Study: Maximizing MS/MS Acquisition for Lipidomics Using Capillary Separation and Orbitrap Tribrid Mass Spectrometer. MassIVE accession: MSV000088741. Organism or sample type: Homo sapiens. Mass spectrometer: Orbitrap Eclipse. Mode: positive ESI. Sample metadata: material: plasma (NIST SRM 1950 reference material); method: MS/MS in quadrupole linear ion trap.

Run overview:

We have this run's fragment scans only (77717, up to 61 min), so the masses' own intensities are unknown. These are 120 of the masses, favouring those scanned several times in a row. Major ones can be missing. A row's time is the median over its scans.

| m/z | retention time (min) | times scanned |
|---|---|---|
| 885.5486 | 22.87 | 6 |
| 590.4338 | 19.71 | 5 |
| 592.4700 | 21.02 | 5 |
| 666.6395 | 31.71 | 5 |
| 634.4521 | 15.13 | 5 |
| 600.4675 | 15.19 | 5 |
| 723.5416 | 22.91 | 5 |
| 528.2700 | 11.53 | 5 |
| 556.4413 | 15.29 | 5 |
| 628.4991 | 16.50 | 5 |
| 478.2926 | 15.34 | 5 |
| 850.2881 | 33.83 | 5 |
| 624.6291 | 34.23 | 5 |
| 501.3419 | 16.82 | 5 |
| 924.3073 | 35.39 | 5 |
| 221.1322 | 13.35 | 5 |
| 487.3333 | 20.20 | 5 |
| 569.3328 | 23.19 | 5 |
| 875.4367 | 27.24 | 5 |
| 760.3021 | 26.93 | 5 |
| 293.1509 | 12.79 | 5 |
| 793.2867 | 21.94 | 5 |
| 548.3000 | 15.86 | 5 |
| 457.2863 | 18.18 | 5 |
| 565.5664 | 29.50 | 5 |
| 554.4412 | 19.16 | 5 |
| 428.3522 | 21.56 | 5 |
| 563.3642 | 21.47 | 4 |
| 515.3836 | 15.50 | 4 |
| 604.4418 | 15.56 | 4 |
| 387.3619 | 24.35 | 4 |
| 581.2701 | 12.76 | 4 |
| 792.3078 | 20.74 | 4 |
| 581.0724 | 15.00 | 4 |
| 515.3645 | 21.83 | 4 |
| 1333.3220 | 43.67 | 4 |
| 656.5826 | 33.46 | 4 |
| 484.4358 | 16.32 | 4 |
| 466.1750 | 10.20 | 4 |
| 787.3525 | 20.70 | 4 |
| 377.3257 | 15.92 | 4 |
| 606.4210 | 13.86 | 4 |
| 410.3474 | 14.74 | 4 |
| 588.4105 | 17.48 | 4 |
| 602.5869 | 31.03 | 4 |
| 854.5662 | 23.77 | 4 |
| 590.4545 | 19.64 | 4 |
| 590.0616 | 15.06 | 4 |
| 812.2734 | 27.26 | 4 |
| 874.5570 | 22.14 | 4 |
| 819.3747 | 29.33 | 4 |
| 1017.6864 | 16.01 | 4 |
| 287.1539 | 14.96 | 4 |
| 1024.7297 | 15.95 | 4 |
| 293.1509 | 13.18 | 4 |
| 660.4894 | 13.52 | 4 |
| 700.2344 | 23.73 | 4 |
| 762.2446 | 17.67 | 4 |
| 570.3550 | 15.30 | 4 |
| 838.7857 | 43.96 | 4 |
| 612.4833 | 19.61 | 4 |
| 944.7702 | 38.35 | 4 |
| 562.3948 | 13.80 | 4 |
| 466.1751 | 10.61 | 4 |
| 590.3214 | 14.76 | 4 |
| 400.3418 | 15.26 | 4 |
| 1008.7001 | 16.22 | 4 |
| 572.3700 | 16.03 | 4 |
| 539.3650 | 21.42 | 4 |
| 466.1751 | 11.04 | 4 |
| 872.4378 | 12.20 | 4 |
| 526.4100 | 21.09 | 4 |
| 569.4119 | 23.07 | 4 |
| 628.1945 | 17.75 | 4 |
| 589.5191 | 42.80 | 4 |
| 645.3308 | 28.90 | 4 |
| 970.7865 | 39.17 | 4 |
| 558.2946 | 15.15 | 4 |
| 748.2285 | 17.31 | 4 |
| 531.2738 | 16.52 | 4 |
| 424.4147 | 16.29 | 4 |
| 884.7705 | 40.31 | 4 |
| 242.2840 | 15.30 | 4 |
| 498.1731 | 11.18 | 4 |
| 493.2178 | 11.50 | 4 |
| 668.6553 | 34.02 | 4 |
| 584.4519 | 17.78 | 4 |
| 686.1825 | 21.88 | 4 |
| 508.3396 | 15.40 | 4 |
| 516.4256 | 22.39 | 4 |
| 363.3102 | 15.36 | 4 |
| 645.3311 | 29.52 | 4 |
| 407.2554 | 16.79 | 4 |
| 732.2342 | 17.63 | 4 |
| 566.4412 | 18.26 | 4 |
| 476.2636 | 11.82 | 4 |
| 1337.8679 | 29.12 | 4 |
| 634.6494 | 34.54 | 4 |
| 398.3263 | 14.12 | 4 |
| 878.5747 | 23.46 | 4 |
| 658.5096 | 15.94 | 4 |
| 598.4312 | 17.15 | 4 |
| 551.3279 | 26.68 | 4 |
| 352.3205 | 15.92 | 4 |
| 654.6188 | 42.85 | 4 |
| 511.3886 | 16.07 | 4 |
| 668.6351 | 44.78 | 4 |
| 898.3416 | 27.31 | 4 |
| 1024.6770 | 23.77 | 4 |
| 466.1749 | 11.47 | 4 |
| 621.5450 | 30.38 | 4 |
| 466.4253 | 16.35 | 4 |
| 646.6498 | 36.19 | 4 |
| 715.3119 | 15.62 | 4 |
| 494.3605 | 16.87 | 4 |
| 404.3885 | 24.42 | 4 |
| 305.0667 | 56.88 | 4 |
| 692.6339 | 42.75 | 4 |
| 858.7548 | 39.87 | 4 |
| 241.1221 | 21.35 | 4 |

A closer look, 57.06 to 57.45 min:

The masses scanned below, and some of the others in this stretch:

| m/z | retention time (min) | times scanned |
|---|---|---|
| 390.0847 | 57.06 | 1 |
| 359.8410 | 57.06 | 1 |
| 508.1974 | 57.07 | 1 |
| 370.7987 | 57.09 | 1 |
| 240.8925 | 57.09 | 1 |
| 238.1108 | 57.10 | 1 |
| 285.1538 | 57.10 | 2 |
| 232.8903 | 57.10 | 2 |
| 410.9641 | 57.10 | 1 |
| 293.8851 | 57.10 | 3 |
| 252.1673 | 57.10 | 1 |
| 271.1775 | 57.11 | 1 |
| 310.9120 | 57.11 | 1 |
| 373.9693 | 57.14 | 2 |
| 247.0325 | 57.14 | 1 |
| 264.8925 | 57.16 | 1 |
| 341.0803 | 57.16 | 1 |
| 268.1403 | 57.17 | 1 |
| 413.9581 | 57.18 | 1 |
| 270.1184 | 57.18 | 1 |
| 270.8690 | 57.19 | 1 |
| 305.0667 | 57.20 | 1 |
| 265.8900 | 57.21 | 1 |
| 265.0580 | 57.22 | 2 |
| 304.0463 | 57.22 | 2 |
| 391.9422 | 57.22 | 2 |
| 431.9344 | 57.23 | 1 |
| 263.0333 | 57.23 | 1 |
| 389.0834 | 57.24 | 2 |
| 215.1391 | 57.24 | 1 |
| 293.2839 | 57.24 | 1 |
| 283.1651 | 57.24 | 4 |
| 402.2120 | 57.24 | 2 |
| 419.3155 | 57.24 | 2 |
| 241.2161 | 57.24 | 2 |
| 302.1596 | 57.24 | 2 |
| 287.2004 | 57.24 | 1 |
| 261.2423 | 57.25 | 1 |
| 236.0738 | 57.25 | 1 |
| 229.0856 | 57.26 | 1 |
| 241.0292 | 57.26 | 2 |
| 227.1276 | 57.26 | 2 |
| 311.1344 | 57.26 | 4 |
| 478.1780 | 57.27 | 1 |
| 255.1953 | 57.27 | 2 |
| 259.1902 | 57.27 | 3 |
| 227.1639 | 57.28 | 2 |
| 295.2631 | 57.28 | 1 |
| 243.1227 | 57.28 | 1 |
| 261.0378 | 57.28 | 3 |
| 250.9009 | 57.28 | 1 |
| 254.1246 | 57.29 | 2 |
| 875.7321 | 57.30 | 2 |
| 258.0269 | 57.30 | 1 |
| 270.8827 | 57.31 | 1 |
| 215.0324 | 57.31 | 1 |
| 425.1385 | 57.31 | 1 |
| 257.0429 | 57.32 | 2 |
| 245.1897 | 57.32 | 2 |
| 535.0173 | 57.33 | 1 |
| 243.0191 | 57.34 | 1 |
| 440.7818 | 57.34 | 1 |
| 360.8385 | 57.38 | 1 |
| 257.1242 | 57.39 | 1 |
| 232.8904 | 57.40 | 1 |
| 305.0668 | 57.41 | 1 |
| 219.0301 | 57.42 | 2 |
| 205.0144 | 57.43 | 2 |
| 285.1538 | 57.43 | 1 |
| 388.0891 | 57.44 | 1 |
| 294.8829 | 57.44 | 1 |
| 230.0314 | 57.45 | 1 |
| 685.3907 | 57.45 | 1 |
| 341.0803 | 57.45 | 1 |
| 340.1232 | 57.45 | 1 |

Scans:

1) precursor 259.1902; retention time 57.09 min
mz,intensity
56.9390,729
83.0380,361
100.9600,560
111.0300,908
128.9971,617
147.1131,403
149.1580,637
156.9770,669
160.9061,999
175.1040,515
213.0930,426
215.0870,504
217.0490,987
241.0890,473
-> Tentative composition C14H27O4+. This ion alone may not settle the call. Some main peaks are unassigned, so the spectrum may be mixed.

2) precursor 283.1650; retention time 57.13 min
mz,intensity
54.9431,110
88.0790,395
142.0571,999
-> Tentative composition C14H23N2O4+. A better scan would help confirm this. Some main peaks are unassigned, so the spectrum may be mixed.

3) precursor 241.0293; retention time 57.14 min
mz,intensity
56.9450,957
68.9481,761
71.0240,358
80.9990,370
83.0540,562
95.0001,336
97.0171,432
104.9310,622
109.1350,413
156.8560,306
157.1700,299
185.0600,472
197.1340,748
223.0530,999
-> Unknown.

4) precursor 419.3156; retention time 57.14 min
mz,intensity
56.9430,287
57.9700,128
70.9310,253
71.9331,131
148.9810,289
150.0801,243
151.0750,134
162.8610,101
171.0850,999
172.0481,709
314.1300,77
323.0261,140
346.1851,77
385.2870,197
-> Tentative composition C26H43O4+. Some main peaks are unassigned, so the spectrum may be mixed.

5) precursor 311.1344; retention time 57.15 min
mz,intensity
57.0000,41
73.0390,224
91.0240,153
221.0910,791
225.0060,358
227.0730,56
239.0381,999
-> Likely siloxane background ion. A better scan would help confirm this.

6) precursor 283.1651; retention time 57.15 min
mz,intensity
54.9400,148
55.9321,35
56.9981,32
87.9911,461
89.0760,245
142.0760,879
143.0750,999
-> Tentative composition C14H23N2O4+. A better scan would help confirm this. Some main peaks are unassigned, so the spectrum may be mixed.

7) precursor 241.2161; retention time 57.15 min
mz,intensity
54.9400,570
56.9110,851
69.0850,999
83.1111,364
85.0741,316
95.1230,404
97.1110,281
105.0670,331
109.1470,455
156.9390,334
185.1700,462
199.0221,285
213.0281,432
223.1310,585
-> Tentative composition C15H29O2+. Some main peaks are unassigned, so the spectrum may be mixed.

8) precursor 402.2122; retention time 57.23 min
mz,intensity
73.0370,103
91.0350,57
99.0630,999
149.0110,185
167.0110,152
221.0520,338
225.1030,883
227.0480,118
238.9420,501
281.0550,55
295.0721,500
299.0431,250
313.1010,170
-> Likely siloxane background ion. A better scan would help confirm this.

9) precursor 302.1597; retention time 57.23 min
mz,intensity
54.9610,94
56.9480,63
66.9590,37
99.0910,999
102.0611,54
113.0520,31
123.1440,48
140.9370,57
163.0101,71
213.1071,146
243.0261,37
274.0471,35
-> Tentative composition C14H24NO6+. A better scan would help confirm this. Some main peaks are unassigned, so the spectrum may be mixed.

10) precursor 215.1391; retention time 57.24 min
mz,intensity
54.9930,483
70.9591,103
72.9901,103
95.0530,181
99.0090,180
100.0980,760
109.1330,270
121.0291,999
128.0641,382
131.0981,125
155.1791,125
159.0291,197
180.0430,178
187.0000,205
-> Tentative composition C10H19N2O3+.

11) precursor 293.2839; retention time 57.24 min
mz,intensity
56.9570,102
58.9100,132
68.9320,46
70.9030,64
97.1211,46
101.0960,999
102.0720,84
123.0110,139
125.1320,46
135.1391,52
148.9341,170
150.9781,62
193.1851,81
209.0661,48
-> Tentative composition C20H37O+.
Peak assignments: 101.0960: C6H13O+; 125.1320: C9H17+

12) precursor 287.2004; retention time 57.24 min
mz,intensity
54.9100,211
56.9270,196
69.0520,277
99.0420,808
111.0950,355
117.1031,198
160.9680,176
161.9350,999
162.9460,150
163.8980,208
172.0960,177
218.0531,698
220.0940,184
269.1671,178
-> No confident match or formula.

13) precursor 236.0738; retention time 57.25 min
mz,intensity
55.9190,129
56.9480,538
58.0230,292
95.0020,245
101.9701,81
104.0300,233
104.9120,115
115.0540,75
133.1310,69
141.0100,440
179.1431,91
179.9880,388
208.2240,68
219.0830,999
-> Losses from the precursor: C5H8O4 to 104.0300.

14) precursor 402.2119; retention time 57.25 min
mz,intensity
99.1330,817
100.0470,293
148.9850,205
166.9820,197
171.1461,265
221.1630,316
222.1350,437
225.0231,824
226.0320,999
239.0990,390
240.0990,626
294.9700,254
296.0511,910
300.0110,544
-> Likely siloxane background ion. A better scan would help confirm this.

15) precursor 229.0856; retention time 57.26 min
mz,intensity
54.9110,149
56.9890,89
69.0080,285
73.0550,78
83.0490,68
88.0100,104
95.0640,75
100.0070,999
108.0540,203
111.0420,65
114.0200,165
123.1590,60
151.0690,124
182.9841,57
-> No confident match or formula.

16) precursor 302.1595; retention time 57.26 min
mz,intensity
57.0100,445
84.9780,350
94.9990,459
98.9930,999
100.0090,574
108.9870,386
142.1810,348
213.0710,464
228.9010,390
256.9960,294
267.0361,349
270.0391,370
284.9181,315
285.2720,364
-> The ion is C14H24NO6+. A better scan would help confirm this. Some main peaks are unassigned, so the spectrum may be mixed.

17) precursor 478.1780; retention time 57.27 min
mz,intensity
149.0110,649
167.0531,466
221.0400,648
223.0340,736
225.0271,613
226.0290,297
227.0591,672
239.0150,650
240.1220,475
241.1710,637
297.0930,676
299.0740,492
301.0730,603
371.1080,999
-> No annotation.

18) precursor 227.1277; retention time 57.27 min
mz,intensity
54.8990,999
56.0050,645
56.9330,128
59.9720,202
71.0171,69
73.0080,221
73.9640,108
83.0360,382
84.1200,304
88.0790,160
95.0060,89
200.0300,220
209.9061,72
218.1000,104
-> The ion is C12H19O4+. A better scan would help confirm this. Some main peaks are unassigned, so the spectrum may be mixed.

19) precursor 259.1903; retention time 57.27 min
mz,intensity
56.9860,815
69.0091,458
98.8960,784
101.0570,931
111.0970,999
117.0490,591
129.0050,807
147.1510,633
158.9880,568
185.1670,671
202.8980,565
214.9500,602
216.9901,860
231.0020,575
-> Tentative composition C14H27O4+. Some main peaks are unassigned, so the spectrum may be mixed.

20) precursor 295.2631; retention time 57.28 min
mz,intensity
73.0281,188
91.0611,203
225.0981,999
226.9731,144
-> Likely siloxane background ion. A better scan would help confirm this.

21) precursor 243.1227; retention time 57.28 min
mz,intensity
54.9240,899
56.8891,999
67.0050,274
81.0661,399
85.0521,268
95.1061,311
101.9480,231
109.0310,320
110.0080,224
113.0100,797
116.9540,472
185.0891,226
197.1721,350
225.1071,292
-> Tentative composition C12H19O5+. This ion alone may not settle the call. Some main peaks are unassigned, so the spectrum may be mixed.

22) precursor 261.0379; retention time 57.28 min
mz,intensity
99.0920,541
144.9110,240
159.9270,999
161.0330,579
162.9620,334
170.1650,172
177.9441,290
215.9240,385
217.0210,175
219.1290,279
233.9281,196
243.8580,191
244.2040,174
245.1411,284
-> No annotation.

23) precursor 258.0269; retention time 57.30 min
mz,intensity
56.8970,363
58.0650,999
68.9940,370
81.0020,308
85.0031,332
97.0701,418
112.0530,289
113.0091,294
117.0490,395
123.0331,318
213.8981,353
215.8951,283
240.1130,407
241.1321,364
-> Not annotated.

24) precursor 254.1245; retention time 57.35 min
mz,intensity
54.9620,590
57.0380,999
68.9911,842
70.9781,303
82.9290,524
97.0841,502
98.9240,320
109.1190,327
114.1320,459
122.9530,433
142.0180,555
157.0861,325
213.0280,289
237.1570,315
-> No confident match or formula.

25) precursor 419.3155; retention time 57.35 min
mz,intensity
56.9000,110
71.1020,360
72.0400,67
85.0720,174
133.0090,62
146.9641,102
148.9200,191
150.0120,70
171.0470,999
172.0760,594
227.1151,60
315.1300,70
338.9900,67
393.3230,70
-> Tentative composition C26H43O4+. A better scan would help confirm this. Some main peaks are unassigned, so the spectrum may be mixed.

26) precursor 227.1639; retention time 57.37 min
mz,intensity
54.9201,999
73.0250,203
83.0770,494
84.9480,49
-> The ion is C13H23O3+. A better scan would help confirm this. Some main peaks are unassigned, so the spectrum may be mixed.

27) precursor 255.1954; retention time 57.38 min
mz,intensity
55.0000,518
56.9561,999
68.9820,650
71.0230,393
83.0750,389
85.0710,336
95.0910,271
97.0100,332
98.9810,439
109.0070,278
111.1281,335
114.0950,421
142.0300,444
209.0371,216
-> Tentative composition C15H27O3+. Some main peaks are unassigned, so the spectrum may be mixed.

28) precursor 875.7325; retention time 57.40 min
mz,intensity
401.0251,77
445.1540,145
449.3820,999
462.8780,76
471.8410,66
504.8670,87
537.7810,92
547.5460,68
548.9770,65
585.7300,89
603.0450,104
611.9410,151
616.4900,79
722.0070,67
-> Tentative composition C52H100NaO8+. This ion alone may not settle the call.
Peak assignments: 449.3820: C25H53O6+

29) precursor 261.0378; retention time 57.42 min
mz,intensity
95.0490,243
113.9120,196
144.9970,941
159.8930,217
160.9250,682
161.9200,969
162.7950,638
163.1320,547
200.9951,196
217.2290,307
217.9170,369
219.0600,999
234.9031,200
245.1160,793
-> Unassigned.

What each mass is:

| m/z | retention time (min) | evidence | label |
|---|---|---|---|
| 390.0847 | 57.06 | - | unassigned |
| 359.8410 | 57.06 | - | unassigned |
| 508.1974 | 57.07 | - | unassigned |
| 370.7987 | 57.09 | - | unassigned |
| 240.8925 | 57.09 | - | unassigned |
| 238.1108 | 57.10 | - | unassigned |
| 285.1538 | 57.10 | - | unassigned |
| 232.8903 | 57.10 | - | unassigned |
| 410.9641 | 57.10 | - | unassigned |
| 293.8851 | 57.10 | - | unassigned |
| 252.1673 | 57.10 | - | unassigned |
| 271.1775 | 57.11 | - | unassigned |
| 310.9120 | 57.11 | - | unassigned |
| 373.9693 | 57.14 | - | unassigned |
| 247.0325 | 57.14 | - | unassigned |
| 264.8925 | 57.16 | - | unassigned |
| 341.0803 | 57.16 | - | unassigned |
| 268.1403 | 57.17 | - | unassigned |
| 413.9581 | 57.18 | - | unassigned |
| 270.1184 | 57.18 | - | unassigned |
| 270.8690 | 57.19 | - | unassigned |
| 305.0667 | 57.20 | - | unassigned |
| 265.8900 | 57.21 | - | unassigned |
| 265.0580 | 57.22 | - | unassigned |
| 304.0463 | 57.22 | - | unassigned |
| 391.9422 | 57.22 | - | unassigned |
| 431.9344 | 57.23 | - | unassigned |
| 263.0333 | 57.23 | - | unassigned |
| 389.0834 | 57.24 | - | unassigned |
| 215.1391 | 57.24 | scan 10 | tentatively C10H19N2O3+ |
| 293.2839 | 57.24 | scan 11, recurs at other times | tentatively C20H37O+ (perhaps background, or a peak's tail) |
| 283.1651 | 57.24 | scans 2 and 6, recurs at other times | tentatively C14H23N2O4+ (the spectrum may be mixed) (perhaps background, or a peak's tail) |
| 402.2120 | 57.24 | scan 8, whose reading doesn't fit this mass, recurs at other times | unassigned (perhaps background, or a peak's tail) |
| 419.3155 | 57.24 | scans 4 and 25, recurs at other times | tentatively C26H43O4+ (the spectrum may be mixed) (perhaps background, or a peak's tail) |
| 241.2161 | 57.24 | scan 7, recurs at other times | tentatively C15H29O2+ (the spectrum may be mixed) (perhaps background, or a peak's tail) |
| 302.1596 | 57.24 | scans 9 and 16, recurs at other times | tentatively C14H24NO6+ (the spectrum may be mixed) (perhaps background, or a peak's tail) |
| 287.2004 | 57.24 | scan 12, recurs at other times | unassigned (perhaps background, or a peak's tail) |
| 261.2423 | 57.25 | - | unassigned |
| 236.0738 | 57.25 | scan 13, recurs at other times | unassigned (perhaps background, or a peak's tail) |
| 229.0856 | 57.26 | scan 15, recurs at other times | unassigned (perhaps background, or a peak's tail) |
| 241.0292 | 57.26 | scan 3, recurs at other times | unassigned (perhaps background, or a peak's tail) |
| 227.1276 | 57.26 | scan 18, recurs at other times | probably C12H19O4+ (the spectrum may be mixed) (perhaps background, or a peak's tail) |
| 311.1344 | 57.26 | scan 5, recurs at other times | probably a siloxane background ion (perhaps background, or a peak's tail) |
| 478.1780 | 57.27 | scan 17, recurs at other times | unassigned (perhaps background, or a peak's tail) |
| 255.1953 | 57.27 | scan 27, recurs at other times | tentatively C15H27O3+ (the spectrum may be mixed) (perhaps background, or a peak's tail) |
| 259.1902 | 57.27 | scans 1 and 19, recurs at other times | tentatively C14H27O4+ (the spectrum may be mixed) (perhaps background, or a peak's tail) |
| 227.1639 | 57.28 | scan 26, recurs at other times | probably C13H23O3+ (the spectrum may be mixed) (perhaps background, or a peak's tail) |
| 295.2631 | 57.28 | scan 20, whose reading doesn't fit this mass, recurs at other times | unassigned (perhaps background, or a peak's tail) |
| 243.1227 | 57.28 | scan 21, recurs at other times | tentatively C12H19O5+ (the spectrum may be mixed) (perhaps background, or a peak's tail) |
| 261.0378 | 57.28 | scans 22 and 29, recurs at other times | unassigned (perhaps background, or a peak's tail) |
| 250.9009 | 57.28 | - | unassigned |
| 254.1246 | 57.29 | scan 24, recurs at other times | unassigned (perhaps background, or a peak's tail) |
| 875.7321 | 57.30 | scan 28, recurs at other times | tentatively C52H100NaO8+ (perhaps background, or a peak's tail) |
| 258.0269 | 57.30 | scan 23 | unassigned |
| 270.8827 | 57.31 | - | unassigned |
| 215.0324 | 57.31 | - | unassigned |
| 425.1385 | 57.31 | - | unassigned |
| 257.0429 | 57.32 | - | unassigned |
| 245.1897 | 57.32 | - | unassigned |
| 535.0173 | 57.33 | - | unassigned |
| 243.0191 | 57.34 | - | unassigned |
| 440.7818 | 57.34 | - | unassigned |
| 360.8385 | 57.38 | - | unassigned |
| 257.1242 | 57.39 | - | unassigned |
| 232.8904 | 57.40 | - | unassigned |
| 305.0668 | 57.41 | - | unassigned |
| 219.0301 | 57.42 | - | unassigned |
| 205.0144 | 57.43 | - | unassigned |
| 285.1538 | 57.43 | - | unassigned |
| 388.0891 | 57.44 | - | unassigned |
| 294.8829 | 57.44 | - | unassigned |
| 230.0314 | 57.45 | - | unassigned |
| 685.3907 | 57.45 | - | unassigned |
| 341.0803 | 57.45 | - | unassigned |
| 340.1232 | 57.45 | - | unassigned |